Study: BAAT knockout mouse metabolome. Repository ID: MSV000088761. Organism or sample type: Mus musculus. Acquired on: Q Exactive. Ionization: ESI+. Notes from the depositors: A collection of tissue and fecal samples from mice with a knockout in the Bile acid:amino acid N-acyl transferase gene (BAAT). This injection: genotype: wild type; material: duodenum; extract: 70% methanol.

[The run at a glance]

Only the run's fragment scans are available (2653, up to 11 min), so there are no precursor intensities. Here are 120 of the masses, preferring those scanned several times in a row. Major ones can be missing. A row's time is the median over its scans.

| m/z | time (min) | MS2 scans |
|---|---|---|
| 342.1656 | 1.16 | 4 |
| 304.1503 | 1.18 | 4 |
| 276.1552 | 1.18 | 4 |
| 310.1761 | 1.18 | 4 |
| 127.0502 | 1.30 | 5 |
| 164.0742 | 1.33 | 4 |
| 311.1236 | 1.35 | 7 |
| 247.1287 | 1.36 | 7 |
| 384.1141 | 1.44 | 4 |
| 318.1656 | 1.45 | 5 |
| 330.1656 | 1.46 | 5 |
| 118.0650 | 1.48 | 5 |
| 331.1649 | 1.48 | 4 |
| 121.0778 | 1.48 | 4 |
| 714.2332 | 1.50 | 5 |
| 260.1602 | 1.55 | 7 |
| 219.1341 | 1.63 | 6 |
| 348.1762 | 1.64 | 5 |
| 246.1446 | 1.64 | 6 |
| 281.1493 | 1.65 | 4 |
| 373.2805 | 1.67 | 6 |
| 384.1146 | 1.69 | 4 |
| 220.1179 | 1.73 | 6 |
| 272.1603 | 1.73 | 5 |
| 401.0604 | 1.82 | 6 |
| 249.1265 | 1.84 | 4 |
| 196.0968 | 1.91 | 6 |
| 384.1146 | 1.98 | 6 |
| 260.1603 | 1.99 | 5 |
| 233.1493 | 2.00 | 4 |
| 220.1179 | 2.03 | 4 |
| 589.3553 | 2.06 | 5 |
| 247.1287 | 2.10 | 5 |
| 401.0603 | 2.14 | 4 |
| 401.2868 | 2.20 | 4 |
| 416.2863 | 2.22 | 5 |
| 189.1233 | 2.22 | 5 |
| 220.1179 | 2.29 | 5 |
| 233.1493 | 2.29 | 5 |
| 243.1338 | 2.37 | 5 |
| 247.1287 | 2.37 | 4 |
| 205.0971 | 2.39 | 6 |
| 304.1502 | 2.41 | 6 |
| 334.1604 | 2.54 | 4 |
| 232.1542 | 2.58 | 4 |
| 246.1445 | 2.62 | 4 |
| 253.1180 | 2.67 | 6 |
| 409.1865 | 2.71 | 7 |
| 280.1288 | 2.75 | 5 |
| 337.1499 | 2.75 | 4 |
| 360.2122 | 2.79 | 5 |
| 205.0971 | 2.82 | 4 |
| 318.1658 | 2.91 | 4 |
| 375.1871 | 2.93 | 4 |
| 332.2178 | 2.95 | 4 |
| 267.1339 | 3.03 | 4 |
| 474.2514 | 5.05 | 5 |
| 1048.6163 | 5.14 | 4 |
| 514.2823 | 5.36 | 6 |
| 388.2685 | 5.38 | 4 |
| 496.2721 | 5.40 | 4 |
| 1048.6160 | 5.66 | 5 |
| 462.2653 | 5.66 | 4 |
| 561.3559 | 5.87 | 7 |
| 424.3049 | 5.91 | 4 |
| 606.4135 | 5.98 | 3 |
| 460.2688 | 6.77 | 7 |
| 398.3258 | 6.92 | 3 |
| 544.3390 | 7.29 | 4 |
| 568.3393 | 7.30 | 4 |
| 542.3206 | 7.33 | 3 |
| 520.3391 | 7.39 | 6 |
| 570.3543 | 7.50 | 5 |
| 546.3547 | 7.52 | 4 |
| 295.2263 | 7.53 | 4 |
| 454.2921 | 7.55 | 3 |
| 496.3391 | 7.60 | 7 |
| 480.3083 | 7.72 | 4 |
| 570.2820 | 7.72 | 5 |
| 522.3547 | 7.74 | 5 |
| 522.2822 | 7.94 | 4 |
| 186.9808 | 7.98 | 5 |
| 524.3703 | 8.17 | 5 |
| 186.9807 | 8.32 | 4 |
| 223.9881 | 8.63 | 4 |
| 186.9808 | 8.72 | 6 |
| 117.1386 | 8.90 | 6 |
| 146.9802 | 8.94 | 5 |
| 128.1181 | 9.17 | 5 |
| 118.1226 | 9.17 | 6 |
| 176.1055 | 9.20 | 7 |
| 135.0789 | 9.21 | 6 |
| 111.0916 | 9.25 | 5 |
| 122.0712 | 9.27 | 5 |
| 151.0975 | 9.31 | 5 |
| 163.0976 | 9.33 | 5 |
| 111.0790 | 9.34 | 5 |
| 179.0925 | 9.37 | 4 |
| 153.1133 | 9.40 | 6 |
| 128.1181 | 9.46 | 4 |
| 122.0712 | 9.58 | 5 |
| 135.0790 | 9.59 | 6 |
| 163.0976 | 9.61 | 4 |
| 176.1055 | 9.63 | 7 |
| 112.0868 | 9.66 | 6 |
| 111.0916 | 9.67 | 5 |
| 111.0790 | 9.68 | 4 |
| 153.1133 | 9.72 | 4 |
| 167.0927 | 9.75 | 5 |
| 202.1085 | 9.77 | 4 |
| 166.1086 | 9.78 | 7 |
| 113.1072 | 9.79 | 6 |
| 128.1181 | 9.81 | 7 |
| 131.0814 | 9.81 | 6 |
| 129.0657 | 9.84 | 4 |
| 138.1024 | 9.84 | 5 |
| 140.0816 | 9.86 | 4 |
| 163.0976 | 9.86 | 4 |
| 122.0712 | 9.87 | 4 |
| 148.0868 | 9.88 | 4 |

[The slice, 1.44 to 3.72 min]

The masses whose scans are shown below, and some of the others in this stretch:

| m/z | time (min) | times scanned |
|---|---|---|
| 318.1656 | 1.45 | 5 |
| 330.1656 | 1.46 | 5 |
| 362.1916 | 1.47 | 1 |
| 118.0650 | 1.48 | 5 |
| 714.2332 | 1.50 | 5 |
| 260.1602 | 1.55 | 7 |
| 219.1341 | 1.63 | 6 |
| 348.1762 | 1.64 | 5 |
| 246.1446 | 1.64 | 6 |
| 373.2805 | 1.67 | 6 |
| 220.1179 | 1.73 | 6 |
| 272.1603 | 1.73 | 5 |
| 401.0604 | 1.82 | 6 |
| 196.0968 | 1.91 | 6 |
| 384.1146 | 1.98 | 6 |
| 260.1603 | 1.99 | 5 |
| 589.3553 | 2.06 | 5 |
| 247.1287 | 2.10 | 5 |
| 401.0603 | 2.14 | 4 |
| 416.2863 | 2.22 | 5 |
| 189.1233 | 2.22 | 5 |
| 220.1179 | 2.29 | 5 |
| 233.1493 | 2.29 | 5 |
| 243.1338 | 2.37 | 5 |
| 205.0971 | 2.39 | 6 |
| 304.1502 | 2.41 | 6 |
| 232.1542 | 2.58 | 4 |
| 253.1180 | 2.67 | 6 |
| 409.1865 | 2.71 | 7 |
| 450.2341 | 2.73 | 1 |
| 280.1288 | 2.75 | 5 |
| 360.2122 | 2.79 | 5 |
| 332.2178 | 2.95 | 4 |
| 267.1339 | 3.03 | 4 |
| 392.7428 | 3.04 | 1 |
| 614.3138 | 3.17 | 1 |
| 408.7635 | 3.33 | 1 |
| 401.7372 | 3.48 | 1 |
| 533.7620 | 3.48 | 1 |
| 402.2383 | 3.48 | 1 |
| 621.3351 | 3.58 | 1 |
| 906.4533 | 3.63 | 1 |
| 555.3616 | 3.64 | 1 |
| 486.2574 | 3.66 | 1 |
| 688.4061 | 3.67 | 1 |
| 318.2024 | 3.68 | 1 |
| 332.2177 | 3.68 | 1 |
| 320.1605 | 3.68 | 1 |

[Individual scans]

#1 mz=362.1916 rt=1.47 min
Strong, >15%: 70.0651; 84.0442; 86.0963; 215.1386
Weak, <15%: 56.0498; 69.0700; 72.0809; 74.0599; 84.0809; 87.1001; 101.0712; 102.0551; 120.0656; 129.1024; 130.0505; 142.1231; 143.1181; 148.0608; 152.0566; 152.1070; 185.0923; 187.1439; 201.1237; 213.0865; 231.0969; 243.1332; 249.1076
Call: [M+H]+ of C15H27N3O7; a weak lead is Ile-Glu-Thr, CCC(C)C(N)C(=O)NC(CCC(=O)O)C(=O)NC(C(=O)O)C(C)O or something close to it. Confidence 0.52. Likely class: Polypeptides.
Fragment ions: 56.0498 C3H6N+; 69.0700 C5H9+; 70.0651 C4H8N+; 72.0809 C4H10N+; 74.0599 C3H8NO+; 84.0442 C4H6NO+; 86.0963 C5H12N+; 102.0551 C4H8NO2+; 120.0656 C4H10NO3+; 130.0505 C5H8NO3+; 142.1231 C8H16NO+; 187.1439 C9H19N2O2+; 213.0865 C9H13N2O4+; 215.1386 C10H19N2O3+; 231.0969 C9H15N2O5+; 243.1332 C11H19N2O4+; 249.1076 C9H17N2O6+
Possible structures for C15H27N3O7 [M+H]+ (probability): Ile-Glu-Thr, CCC(C)C(N)C(=O)NC(CCC(=O)O)C(=O)NC(C(=O)O)C(C)O, p=0.24; Leu-Glu-Thr, CC(C)CC(N)C(=O)NC(CCC(=O)O)C(=O)NC(C(=O)O)C(C)O, p=0.07; none of these, p=0.69

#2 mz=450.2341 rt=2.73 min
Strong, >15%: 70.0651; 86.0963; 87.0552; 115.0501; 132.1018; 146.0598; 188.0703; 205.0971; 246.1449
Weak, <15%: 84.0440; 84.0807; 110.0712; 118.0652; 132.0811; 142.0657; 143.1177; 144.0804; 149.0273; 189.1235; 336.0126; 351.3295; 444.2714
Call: Low-mass fragments fit 144.0804 C10H10N+, 143.1177 C7H15N2O+, 132.1018 C6H14NO2+, 132.0811 C9H10N+, 118.0652 C8H8N+, 115.0501 C4H7N2O2+, 110.0712 C5H8N3+, 87.0552 C3H7N2O+, 86.0963 C5H12N+, 84.0807 C5H10N+, 70.0651 C4H8N+. Often a marker: 86.0963 (leucine or isoleucine immonium), 70.0651 (proline immonium); isomers are possible. Candidate ion formulas, none certain: C21H32N5O6+ 0.41.

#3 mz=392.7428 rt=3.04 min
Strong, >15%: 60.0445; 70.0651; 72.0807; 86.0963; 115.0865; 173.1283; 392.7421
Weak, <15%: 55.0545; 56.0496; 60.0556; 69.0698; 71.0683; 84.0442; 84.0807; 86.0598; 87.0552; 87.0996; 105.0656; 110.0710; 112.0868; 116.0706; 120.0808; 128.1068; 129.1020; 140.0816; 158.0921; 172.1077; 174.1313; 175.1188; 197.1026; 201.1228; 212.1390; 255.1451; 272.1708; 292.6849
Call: Low-mass fragments fit 173.1283 C8H17N2O2+, 140.0816 C6H10N3O+, 128.1068 C7H14NO+, 120.0808 C8H10N+, 116.0706 C5H10NO2+, 115.0865 C5H11N2O+, 112.0868 C5H10N3+, 87.0552 C3H7N2O+, 86.0963 C5H12N+, 84.0807 C5H10N+, 72.0807 C4H10N+, 70.0651 C4H8N+, 69.0698 C5H9+, 60.0445 C2H6NO+, 55.0545 C4H7+. Often a marker: 86.0963 (leucine or isoleucine immonium), 70.0651 (proline immonium); isomers are possible.

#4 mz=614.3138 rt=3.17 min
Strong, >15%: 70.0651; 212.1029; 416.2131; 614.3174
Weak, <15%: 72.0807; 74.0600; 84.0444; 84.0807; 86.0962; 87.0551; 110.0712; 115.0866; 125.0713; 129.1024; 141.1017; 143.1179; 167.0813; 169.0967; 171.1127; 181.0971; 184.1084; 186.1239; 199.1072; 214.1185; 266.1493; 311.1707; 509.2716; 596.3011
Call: Tentative composition C26H44N7O10+. Another ion of the same compound would help confirm this. Confidence 0.71.
Fragment ions: 70.0651 C4H8N+; 72.0807 C4H10N+; 84.0807 C5H10N+; 86.0962 C5H12N+; 87.0551 C3H7N2O+; 129.1024 C6H13N2O+; 167.0813 C8H11N2O2+; 171.1127 C8H15N2O2+; 184.1084 C8H14N3O2+; 186.1239 C8H16N3O2+; 212.1029 C9H14N3O3+; 416.2131 C17H30N5O7+; 509.2716 C23H37N6O7+; 614.3174 C26H44N7O10+ precursor

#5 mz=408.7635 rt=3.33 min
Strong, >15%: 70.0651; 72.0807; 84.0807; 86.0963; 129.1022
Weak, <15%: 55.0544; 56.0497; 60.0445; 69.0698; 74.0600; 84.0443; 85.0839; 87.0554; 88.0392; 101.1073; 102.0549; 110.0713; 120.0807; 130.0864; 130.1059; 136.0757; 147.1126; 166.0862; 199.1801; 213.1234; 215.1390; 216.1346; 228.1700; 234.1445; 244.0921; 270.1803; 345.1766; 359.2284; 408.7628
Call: Low-mass fragments fit 147.1126 C6H15N2O2+, 130.0864 C6H12NO2+, 129.1022 C6H13N2O+, 120.0807 C8H10N+, 110.0713 C5H8N3+, 102.0549 C4H8NO2+, 86.0963 C5H12N+, 84.0807 C5H10N+, 84.0443 C4H6NO+, 72.0807 C4H10N+, 70.0651 C4H8N+, 55.0544 C4H7+. Often a marker: 86.0963 (leucine or isoleucine immonium), 84.0807 (lysine or pipecolate immonium), 70.0651 (proline immonium); isomers are possible.

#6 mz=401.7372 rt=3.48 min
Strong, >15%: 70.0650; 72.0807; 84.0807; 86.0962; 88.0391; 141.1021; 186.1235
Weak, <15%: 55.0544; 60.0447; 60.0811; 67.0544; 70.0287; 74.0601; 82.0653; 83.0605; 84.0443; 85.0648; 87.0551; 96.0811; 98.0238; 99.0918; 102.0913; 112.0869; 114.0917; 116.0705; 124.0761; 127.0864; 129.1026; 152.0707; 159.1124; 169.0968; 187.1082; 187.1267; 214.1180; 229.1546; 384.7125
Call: Low-mass fragments fit 169.0968 C8H13N2O2+, 159.1124 C7H15N2O2+, 141.1021 C7H13N2O+, 129.1026 C6H13N2O+, 127.0864 C6H11N2O+, 124.0761 C7H10NO+, 116.0705 C5H10NO2+, 99.0918 C5H11N2+, 98.0238 C4H4NO2+, 88.0391 C3H6NO2+, 87.0551 C3H7N2O+, 86.0962 C5H12N+, 85.0648 C5H9O+, 84.0807 C5H10N+, 84.0443 C4H6NO+, 72.0807 C4H10N+, 70.0650 C4H8N+, 60.0447 C2H6NO+, 55.0544 C4H7+. Often a marker: 86.0962 (leucine or isoleucine immonium), 84.0807 (lysine or pipecolate immonium), 70.0650 (proline immonium); isomers are possible.

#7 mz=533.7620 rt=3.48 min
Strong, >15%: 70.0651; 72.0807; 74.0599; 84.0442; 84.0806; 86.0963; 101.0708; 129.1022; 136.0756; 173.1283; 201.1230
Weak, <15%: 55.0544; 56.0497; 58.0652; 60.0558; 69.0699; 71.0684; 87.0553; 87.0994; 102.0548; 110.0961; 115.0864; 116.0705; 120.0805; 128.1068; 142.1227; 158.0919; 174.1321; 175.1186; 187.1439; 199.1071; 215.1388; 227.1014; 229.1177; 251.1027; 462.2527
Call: Low-mass fragments fit 173.1283 C8H17N2O2+, 158.0919 C6H12N3O2+, 136.0756 C8H10NO+, 129.1022 C6H13N2O+, 128.1068 C7H14NO+, 116.0705 C5H10NO2+, 102.0548 C4H8NO2+, 101.0708 C4H9N2O+, 86.0963 C5H12N+, 84.0806 C5H10N+, 84.0442 C4H6NO+, 74.0599 C3H8NO+, 72.0807 C4H10N+, 70.0651 C4H8N+, 69.0699 C5H9+, 56.0497 C3H6N+. Often a marker: 136.0756 (tyrosine immonium), 86.0963 (leucine or isoleucine immonium), 84.0806 (lysine or pipecolate immonium); isomers are possible.

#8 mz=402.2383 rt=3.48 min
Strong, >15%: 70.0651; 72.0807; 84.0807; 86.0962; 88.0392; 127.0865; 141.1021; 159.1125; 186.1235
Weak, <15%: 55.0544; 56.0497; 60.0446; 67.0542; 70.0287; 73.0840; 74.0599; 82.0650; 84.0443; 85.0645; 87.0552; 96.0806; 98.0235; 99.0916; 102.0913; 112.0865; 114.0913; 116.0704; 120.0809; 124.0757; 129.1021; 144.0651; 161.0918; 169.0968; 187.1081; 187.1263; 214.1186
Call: Candidate ion formulas, none certain: C22H32N3O4+ 0.76. The first would be C22H31N3O4 as [M+H]+. If C22H32N3O4+: fragment formulas: 214.1186 C9H16N3O3+, 187.1081 C8H15N2O3+, 186.1235 C8H16N3O2+, 169.0968 C8H13N2O2+, 161.0918 C6H13N2O3+, 159.1125 C7H15N2O2+, 141.1021 C7H13N2O+, 129.1021 C6H13N2O+, 127.0865 C6H11N2O+, 124.0757 C7H10NO+, 114.0913 C6H12NO+, 99.0916 C5H11N2+, 98.0235 C4H4NO2+, 96.0806 C6H10N+, 88.0392 C3H6NO2+, 87.0552 C3H7N2O+, 86.0962 C5H12N+, 85.0645 C5H9O+, 84.0807 C5H10N+, 84.0443 C4H6NO+, 72.0807 C4H10N+, 70.0651 C4H8N+, 60.0446 C2H6NO+, 56.0497 C3H6N+, 55.0544 C4H7+.

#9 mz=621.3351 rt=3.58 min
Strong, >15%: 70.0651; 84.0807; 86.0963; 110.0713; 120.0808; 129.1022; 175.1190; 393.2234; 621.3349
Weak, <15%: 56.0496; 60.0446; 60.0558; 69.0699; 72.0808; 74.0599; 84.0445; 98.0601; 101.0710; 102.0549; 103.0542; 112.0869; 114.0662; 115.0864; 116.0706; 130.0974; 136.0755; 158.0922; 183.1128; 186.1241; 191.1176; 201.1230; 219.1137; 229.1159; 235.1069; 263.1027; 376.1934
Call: Low-mass fragments fit 158.0922 C6H12N3O2+, 136.0755 C8H10NO+, 129.1022 C6H13N2O+, 120.0808 C8H10N+, 116.0706 C5H10NO2+, 115.0864 C5H11N2O+, 114.0662 C4H8N3O+, 112.0869 C5H10N3+, 110.0713 C5H8N3+, 86.0963 C5H12N+, 84.0807 C5H10N+, 84.0445 C4H6NO+, 72.0808 C4H10N+, 70.0651 C4H8N+, 69.0699 C5H9+. Often a marker: 120.0808 (phenylalanine immonium), 110.0713 (histidine immonium), 86.0963 (leucine or isoleucine immonium); isomers are possible.

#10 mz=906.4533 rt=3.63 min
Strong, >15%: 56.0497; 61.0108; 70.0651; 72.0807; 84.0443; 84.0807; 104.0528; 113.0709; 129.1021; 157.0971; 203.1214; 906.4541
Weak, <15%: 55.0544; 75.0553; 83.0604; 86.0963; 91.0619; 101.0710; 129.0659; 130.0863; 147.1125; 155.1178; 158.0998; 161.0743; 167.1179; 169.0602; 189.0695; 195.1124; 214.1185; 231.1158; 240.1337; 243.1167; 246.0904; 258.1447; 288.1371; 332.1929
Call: Low-mass fragments fit 169.0602 C7H9N2O3+, 167.1179 C9H15N2O+, 157.0971 C7H13N2O2+, 147.1125 C6H15N2O2+, 130.0863 C6H12NO2+, 129.1021 C6H13N2O+, 113.0709 C5H9N2O+, 101.0710 C4H9N2O+, 86.0963 C5H12N+, 84.0807 C5H10N+, 84.0443 C4H6NO+, 75.0553 C2H7N2O+, 72.0807 C4H10N+, 70.0651 C4H8N+, 56.0497 C3H6N+, 55.0544 C4H7+. Often a marker: 84.0807 (lysine or pipecolate immonium), 84.0443 (glutamate or glutamine fragment), 70.0651 (proline immonium); isomers are possible.

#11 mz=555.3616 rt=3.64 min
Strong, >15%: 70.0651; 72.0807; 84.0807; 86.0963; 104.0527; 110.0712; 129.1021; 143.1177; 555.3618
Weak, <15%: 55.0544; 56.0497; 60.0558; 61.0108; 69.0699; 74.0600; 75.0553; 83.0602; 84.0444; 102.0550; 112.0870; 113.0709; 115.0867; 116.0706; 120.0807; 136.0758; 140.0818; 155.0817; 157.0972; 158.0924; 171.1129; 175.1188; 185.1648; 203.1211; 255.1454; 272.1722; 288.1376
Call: Tentative composition C25H47N8O6+. Confidence 0.68.
Fragment ions: 56.0497 C3H6N+; 69.0699 C5H9+; 70.0651 C4H8N+; 72.0807 C4H10N+; 75.0553 C2H7N2O+; 84.0444 C4H6NO+; 84.0807 C5H10N+; 86.0963 C5H12N+; 110.0712 C5H8N3+; 112.0870 C5H10N3+; 113.0709 C5H9N2O+; 115.0867 C5H11N2O+; 116.0706 C5H10NO2+; 120.0807 C8H10N+; 129.1021 C6H13N2O+; 136.0758 C8H10NO+; 140.0818 C6H10N3O+; 143.1177 C7H15N2O+; 158.0924 C6H12N3O2+; 171.1129 C8H15N2O2+; 175.1188 C6H15N4O2+; 255.1454 C11H19N4O3+; 272.1722 C11H22N5O3+; 555.3618 C25H47N8O6+ precursor

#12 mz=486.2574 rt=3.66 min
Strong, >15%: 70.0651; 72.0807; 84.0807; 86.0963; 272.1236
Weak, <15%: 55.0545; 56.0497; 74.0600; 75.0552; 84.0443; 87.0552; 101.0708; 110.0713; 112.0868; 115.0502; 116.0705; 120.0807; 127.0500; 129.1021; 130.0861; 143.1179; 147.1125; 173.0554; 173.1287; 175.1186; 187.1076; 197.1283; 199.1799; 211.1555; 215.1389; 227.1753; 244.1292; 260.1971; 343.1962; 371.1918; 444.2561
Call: Tentative composition C21H36N5O8+. Confidence 0.59.
Fragment ions: 55.0545 C4H7+; 70.0651 C4H8N+; 72.0807 C4H10N+; 84.0443 C4H6NO+; 84.0807 C5H10N+; 86.0963 C5H12N+; 101.0708 C4H9N2O+; 110.0713 C5H8N3+; 116.0705 C5H10NO2+; 127.0500 C5H7N2O2+; 129.1021 C6H13N2O+; 130.0861 C6H12NO2+; 147.1125 C6H15N2O2+; 173.0554 C6H9N2O4+; 199.1799 C11H23N2O+; 215.1389 C10H19N2O3+; 260.1971 C12H26N3O3+; 272.1236 C11H18N3O5+; 343.1962 C15H27N4O5+; 371.1918 C16H27N4O6+
Possible structures for C21H35N5O8 [M+H]+ (probability): CC(C)C(NC(=O)C(CC(=O)O)NC(=O)CN)C(=O)NC(C(=O)N1CCCC1C(=O)O)C(C)C (in silico), p=0.11; none of these, p=0.89

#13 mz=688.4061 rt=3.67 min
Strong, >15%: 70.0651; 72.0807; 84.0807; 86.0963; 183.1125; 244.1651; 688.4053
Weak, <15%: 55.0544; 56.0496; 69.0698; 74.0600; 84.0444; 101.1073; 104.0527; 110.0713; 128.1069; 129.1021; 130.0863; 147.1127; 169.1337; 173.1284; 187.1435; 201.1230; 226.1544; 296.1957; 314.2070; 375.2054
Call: Tentative composition C31H58N7O8S+. Confidence 0.71.
Fragment ions: 56.0496 C3H6N+; 69.0698 C5H9+; 70.0651 C4H8N+; 72.0807 C4H10N+; 84.0807 C5H10N+; 86.0963 C5H12N+; 104.0527 C4H10NS+; 128.1069 C7H14NO+; 129.1021 C6H13N2O+; 130.0863 C6H12NO2+; 147.1127 C6H15N2O2+; 173.1284 C8H17N2O2+; 183.1125 C9H15N2O2+; 187.1435 C9H19N2O2+; 201.1230 C9H17N2O3+; 226.1544 C11H20N3O2+; 244.1651 C11H22N3O3+; 296.1957 C15H26N3O3+; 314.2070 C15H28N3O4+; 688.4053 C31H58N7O8S+ precursor
Possible structures for C31H57N7O8S [M+H]+ (probability): CCC(C)C(NC(=O)C(NC(=O)C(N)C(C)C)C(C)O)C(=O)NC(CCSC)C(=O)N1CCCC1C(=O)NC(CCCCN)C(=O)O, p=0.21; none of these, p=0.79

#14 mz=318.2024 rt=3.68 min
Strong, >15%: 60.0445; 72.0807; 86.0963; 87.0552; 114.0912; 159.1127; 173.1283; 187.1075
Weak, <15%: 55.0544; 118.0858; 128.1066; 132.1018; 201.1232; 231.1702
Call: Likely formula C14H27N3O5 ([M+H]+, ion C14H28N3O5+). Confidence 1.00.
Fragment ions: 55.0544 C4H7+; 60.0445 C2H6NO+; 72.0807 C4H10N+; 86.0963 C5H12N+; 87.0552 C3H7N2O+; 114.0912 C6H12NO+; 132.1018 C6H14NO2+; 159.1127 C7H15N2O2+; 173.1283 C8H17N2O2+; 187.1075 C8H15N2O3+; 201.1232 C9H17N2O3+
Possible structures for C14H27N3O5 [M+H]+ (probability): Ser-Val-Ile, CCC(C)C(NC(=O)C(NC(=O)C(N)CO)C(C)C)C(=O)O, p=0.20; Ser-Val-Leu, CC(C)CC(NC(=O)C(NC(=O)C(N)CO)C(C)C)C(=O)O, p=0.15; Ser-Leu-Val, CC(C)CC(NC(=O)C(N)CO)C(=O)NC(C(=O)O)C(C)C, p=0.07; none of these, p=0.58

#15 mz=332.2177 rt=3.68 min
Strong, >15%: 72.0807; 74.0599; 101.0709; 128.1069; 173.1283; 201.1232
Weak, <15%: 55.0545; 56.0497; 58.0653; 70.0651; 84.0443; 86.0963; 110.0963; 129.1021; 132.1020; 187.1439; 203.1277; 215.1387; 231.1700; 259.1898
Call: Likely formula C15H29N3O5 ([M+H]+, ion C15H30N3O5+). Confidence 0.98.
Fragment ions: 56.0497 C3H6N+; 58.0653 C3H8N+; 72.0807 C4H10N+; 74.0599 C3H8NO+; 84.0443 C4H6NO+; 86.0963 C5H12N+; 101.0709 C4H9N2O+; 110.0963 C7H12N+; 128.1069 C7H14NO+; 129.1021 C6H13N2O+; 173.1283 C8H17N2O2+; 187.1439 C9H19N2O2+; 201.1232 C9H17N2O3+; 215.1387 C10H19N2O3+
Possible structures for C15H29N3O5 [M+H]+ (probability): Thr-Val-Leu, CC(C)CC(NC(=O)C(NC(=O)C(N)C(C)O)C(C)C)C(=O)O, p=0.20; Thr-Val-Ile, CCC(C)C(NC(=O)C(NC(=O)C(N)C(C)O)C(C)C)C(=O)O, p=0.14; none of these, p=0.66

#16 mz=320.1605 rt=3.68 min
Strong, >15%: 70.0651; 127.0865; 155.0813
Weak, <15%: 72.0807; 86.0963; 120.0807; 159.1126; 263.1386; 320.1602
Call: Likely Gly-Pro-Phe, NCC(=O)N1CCCC1C(=O)NC(Cc1ccccc1)C(=O)O or a close isomer (C16H21N3O4, [M+H]+). Confidence 0.78. Likely class: Polypeptides.
Fragment ions: 70.0651 C4H8N+; 120.0807 C8H10N+; 127.0865 C6H11N2O+; 155.0813 C7H11N2O2+; 263.1386 C14H19N2O3+; 320.1602 C16H22N3O4+ precursor

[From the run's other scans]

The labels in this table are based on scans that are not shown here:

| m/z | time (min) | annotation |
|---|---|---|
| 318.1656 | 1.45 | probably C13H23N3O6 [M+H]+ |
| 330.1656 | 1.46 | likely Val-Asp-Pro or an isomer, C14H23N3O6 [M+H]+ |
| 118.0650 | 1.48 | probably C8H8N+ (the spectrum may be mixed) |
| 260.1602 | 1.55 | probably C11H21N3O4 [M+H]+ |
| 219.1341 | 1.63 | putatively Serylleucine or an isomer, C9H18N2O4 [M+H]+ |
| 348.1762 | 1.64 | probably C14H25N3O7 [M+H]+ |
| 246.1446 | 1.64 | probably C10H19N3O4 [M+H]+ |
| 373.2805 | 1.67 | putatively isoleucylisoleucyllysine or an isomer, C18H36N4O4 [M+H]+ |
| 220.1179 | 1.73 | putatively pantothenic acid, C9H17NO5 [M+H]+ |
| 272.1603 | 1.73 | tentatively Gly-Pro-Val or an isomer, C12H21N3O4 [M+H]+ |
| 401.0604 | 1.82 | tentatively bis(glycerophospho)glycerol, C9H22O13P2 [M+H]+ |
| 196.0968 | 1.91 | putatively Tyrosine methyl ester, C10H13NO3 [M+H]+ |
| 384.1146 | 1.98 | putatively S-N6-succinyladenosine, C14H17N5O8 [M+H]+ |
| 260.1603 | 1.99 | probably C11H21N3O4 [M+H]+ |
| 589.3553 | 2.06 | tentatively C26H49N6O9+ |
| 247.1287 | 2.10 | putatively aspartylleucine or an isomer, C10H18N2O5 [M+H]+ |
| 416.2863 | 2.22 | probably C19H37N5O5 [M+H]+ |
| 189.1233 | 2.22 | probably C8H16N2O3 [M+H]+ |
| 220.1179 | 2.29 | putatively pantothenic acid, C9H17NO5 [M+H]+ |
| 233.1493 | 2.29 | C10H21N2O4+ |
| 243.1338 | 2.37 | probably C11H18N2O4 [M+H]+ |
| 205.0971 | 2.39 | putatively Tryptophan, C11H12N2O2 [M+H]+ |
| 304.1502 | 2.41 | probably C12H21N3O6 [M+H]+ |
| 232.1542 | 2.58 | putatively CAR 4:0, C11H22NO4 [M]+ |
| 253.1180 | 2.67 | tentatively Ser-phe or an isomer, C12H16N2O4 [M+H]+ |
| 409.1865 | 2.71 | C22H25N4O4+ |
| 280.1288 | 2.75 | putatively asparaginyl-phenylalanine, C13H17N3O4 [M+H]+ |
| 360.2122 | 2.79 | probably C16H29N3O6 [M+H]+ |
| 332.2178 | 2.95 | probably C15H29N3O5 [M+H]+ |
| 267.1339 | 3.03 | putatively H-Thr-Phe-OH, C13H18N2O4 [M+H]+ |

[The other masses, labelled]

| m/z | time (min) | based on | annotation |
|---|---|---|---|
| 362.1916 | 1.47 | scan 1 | tentatively Ile-Glu-Thr or an isomer, C15H27N3O7 [M+H]+ |
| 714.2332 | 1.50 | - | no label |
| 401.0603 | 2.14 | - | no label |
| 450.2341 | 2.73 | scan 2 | no label |
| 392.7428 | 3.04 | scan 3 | no label |
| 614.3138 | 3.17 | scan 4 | tentatively C26H44N7O10+ |
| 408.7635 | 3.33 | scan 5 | no label |
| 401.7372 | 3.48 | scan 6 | no label |
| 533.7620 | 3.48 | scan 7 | no label |
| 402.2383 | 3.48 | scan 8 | no label |
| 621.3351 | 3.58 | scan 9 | no label |
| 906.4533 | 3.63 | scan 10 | no label |
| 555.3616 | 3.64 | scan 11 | tentatively C25H47N8O6+ |
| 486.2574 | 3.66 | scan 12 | tentatively C21H36N5O8+ |
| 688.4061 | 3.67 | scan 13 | tentatively C31H58N7O8S+ |
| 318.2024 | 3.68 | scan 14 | probably C14H27N3O5 [M+H]+ |
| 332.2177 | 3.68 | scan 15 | probably C15H29N3O5 [M+H]+ |
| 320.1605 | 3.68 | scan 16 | likely Gly-Pro-Phe or an isomer, C16H21N3O4 [M+H]+ |